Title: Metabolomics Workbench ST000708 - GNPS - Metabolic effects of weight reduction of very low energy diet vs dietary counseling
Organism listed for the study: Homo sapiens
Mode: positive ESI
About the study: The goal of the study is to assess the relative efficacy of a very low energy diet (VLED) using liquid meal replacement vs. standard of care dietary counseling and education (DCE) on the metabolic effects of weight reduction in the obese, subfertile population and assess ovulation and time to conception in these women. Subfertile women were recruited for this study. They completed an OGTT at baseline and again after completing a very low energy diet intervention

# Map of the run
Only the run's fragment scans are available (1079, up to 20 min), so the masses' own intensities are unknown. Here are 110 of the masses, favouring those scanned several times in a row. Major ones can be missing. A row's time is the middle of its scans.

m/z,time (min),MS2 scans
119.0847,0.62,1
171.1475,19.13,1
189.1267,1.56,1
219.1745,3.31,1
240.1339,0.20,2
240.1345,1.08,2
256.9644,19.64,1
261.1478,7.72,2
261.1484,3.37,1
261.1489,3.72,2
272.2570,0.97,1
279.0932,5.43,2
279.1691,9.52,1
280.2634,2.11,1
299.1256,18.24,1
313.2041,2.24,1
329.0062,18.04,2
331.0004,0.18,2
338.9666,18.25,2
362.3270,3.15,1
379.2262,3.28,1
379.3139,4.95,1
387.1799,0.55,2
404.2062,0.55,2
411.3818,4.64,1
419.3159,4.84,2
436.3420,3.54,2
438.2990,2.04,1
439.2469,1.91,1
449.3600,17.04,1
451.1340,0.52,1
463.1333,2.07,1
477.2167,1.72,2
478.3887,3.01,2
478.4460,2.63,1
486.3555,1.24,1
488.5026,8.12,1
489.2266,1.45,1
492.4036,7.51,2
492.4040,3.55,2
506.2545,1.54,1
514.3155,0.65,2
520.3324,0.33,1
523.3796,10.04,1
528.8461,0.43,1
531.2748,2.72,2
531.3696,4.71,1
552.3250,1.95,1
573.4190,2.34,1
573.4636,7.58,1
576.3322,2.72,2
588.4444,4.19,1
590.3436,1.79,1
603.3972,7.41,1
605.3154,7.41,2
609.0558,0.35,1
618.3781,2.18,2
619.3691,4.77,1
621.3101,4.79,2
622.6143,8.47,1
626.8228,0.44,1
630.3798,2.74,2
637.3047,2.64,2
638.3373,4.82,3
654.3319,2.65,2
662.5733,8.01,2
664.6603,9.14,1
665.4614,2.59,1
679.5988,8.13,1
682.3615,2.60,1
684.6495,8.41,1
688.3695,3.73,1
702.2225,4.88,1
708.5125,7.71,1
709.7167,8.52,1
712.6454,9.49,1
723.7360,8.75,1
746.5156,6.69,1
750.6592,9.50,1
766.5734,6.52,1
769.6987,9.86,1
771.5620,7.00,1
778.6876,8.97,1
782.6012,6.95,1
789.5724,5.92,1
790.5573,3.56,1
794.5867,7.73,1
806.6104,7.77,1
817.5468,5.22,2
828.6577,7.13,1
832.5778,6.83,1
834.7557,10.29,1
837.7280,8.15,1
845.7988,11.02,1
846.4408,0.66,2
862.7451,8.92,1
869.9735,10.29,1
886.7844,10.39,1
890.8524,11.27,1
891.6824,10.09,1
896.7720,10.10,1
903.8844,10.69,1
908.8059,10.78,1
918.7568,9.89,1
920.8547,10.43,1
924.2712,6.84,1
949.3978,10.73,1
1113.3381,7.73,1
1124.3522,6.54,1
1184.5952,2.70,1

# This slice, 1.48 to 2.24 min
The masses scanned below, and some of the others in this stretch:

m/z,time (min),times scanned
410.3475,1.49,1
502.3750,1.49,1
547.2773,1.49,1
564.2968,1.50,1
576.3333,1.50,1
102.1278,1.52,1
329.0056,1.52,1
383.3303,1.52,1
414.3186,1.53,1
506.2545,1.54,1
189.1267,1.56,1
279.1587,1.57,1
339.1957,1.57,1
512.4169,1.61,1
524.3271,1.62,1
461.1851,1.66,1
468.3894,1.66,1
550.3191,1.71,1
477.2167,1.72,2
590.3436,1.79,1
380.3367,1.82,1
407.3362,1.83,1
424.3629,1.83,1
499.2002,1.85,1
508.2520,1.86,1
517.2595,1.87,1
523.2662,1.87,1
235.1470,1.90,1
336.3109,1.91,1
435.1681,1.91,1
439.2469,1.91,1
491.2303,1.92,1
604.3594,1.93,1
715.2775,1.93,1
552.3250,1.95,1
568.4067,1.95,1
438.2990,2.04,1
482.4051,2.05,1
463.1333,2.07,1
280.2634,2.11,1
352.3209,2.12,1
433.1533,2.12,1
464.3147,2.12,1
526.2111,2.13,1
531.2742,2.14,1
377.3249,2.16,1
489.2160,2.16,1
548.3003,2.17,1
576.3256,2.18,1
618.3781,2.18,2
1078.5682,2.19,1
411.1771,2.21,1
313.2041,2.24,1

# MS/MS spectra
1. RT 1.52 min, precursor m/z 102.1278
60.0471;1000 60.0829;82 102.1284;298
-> Best ion formula, uncertain: C6H16N+. Much of the strong signal is not assigned to this ion.

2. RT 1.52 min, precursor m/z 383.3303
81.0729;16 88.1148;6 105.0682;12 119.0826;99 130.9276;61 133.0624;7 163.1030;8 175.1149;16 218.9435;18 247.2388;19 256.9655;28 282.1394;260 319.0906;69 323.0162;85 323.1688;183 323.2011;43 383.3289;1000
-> Best ion formula, uncertain: C27H43O+. The call may need more than this one scan.

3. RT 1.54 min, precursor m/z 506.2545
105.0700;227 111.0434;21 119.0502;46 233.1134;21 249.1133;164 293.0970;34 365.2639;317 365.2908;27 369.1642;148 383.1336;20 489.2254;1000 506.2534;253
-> Best ion formula, uncertain: C30H36NO6+.
Assigned peaks:
- 506.2534: C30H36NO6+ (precursor)
- 489.2254: C30H33O6+ (loss of NH3)
- 249.1133: C17H15NO+•
- 105.0700: C8H9+

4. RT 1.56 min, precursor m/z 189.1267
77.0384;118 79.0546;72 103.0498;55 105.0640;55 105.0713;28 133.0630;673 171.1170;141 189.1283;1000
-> Best ion formula, uncertain: C13H17O+. The call may need more than this one scan.

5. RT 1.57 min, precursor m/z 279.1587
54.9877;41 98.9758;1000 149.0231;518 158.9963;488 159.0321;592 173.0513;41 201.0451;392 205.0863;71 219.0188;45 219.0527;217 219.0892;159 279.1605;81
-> Likely calcium adduct ion: CaC10H27N2O4+.

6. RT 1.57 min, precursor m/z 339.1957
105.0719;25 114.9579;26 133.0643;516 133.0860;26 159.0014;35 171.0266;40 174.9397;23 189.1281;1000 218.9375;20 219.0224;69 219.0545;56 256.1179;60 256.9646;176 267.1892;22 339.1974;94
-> Ranked ion formulas (unconfirmed): C22H27O3+, score 0.59. Assuming C22H27O3+: assigned product ions: 189.1281 C13H17O+, 133.0643 C9H9O+.

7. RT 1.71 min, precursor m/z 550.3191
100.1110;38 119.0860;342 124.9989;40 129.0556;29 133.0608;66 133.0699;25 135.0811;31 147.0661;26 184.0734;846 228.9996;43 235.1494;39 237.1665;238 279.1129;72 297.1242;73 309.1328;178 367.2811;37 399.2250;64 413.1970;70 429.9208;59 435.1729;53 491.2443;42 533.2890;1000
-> Low-mass fragments fit 119.0860 C9H11+.

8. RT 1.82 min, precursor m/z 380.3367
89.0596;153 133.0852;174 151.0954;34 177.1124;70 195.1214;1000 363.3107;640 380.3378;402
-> Likely 3,6,9,12-Tetraoxatetracosan-1-ol, CCCCCCCCCCCCOCCOCCOCCOCCO or a close isomer (C20H42O5, [M+NH4]+).
Assigned peaks:
- 380.3378: C20H46NO5+ (precursor)
- 363.3107: C20H43O5+ (loss of NH3)
- 195.1214: C8H19O5+ (loss of C12H27N)

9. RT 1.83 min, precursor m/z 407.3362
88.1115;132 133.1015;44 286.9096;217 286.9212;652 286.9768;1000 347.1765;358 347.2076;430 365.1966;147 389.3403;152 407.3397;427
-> Composition C22H47O6+; not identified further. Another ion of the same compound would help confirm this.

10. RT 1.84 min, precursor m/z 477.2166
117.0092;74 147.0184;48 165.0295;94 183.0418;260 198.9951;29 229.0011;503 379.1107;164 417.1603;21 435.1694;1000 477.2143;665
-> Best ion formula, uncertain: C22H39O7P2+.
Assigned peaks:
- 477.2143: C22H39O7P2+ (precursor)
- 435.1694: C19H33O7P2+ (loss of C3H6)
- 229.0011: C5H11O6P2+

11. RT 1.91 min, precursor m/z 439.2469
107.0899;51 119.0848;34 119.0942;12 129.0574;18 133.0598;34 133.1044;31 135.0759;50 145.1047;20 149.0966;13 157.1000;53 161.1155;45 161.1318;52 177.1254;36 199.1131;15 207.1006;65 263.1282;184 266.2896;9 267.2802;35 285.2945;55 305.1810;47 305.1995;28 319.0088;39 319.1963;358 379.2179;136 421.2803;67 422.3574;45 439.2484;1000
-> Low-mass fragments fit 161.1318 C12H17+, 119.0848 C9H11+.

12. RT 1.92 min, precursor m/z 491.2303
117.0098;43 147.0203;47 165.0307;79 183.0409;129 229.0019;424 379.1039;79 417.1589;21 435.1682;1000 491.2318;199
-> Best ion formula, uncertain: C23H41O7P2+. Class: Benzene and substituted derivatives.
Assigned peaks:
- 491.2318: C23H41O7P2+ (precursor)
- 435.1682: C19H33O7P2+ (loss of C4H8)
- 229.0019: C5H11O6P2+
- 165.0307: C5H10O4P+
- 147.0203: C5H8O3P+

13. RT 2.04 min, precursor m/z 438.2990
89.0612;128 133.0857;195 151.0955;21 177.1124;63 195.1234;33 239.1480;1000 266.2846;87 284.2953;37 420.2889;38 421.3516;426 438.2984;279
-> Best ion formula, uncertain: C21H45NO6P+.

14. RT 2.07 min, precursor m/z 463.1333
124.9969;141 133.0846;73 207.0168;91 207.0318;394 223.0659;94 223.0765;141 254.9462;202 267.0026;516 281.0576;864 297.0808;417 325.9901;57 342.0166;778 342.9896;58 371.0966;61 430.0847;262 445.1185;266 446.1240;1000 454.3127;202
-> Likely siloxane background ion. This scan alone may not settle the call.

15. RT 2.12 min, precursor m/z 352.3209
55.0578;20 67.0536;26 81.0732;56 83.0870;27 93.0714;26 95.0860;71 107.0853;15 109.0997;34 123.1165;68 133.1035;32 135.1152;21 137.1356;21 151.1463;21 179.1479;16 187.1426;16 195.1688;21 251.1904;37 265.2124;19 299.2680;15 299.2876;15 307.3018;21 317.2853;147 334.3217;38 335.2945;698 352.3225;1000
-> Best ion formula, uncertain: C22H42NO2+. This scan alone may not settle the call.
Assigned peaks:
- 352.3225: C22H42NO2+ (precursor)
- 335.2945: C22H39O2+ (loss of NH3)
- 123.1165: C9H15+
- 95.0860: C7H11+

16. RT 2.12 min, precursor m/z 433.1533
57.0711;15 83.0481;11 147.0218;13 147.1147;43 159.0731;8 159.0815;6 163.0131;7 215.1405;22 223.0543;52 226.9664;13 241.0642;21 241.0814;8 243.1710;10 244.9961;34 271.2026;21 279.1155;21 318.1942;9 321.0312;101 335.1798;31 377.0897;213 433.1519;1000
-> Best ion formula, uncertain: C24H27NaO4P+. Another ion of the same compound would help confirm this.
Assigned peaks:
- 433.1519: C24H27NaO4P+ (precursor)
- 377.0897: C20H19NaO4P+ (loss of C4H8)
- 244.9961: C10H7NaO4P+ (loss of C14H20)
- 215.1405: C13H20NaO+
- 83.0481: C5H7O+

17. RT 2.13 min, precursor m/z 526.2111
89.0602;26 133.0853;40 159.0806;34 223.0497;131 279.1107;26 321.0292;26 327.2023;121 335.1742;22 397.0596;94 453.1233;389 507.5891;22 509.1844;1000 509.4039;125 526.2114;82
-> Ranked ion formulas (unconfirmed): C25H36NO9S+, score 0.52. Top candidate: [M+NH4]+ of C25H32O9S. Assuming C25H36NO9S+: assigned product ions: 509.1844 C25H33O9S+, 453.1233 C21H25O9S+, 397.0596 C17H17O9S+. Precursor loses NH3 to 509.1844.

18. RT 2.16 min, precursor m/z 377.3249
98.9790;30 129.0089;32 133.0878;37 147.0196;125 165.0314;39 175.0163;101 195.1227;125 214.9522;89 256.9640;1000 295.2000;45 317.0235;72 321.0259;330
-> Best ion formula, uncertain: C21H45O5+.

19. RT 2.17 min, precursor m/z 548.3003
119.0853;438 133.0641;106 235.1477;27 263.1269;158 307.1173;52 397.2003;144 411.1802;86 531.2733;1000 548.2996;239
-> C33H42NO6+; most likely C33H38O6 as [M+NH4]+. No structure assigned.
Assigned peaks:
- 548.2996: C33H42NO6+ (precursor)
- 531.2733: C33H39O6+ (loss of NH3)
- 411.1802: C24H27O6+ (loss of C9H15N)
- 397.2003: C24H29O5+ (loss of C9H13NO)
- 307.1173: C16H19O6+
- 263.1269: C15H19O4+
- 133.0641: C9H9O+
- 119.0853: C9H11+

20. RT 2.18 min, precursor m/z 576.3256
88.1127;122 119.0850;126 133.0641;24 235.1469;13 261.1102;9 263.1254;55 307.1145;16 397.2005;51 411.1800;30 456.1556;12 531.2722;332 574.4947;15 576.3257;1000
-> Low-mass fragments fit 119.0850 C9H11+, 88.1127 C5H14N+.

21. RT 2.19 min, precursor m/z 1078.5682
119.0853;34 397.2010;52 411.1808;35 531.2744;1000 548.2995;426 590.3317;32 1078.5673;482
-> Elutes with scan 19, and together they fit one molecule, C33H38O6, as [M+NH4]+ there and [2M+NH4]+ here. So this ion is probably C66H80NO12+.

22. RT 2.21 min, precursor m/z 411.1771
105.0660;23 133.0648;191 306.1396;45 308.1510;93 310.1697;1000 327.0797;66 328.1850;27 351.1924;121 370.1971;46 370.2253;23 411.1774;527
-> Ranked ion formulas (unconfirmed): C20H31N2O3S2+, score 0.11.

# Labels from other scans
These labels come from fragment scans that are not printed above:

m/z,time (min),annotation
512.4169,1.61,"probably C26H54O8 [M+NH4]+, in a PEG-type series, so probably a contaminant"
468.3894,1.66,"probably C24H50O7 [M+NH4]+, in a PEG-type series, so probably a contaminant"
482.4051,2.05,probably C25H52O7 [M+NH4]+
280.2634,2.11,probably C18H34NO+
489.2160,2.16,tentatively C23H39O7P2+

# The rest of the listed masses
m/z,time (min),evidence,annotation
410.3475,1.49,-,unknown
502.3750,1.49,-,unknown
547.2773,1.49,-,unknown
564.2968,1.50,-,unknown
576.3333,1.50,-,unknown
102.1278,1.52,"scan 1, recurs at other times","tentatively C6H16N+ (the spectrum may be mixed) (perhaps background, or a peak's tail)"
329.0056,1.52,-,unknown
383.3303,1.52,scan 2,tentatively C27H43O+
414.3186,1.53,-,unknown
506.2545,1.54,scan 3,tentatively C30H36NO6+
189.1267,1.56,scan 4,tentatively C13H17O+
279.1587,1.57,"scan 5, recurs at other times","probably a calcium adduct ion (perhaps background, or a peak's tail)"
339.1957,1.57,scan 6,unknown
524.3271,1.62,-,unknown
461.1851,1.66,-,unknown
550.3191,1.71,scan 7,unknown
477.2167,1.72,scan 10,tentatively C22H39O7P2+
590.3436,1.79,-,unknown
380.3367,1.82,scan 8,"likely 3,6,9,12-Tetraoxatetracosan-1-ol or an isomer, C20H42O5 [M+NH4]+, usually a lab contaminant"
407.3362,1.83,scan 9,probably C22H47O6+
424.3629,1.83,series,"probably an ethoxylated polymer, one of a series 44.026 Da apart in neutral mass"
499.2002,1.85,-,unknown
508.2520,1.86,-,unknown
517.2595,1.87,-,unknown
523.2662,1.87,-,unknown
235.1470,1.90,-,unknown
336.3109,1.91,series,"probably an ethoxylated polymer, one of a series 44.026 Da apart in neutral mass"
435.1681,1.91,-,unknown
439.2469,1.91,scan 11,unknown
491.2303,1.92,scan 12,tentatively C23H41O7P2+
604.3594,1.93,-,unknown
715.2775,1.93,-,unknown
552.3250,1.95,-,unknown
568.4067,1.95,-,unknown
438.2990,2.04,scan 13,tentatively C21H45NO6P+
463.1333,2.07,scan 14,probably a siloxane background ion
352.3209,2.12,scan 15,tentatively C22H42NO2+
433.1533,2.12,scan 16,tentatively C24H27NaO4P+
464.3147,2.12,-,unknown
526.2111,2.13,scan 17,unknown
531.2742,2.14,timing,probably [M+H]+ of the molecule that gives 548.3003 (C33H38O6)
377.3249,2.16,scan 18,tentatively C21H45O5+
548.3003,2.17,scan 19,probably C33H38O6 [M+NH4]+
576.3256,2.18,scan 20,unknown
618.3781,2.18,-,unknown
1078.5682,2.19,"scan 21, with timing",probably [2M+NH4]+ of the molecule that gives 548.3003 (C33H38O6)
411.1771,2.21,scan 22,unknown
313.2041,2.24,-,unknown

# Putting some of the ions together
- At 2.17 min, 3 masses probably come from one molecule, C33H38O6: 548.3003 [M+NH4]+, 531.2742 [M+H]+ and 1078.5682 [2M+NH4]+.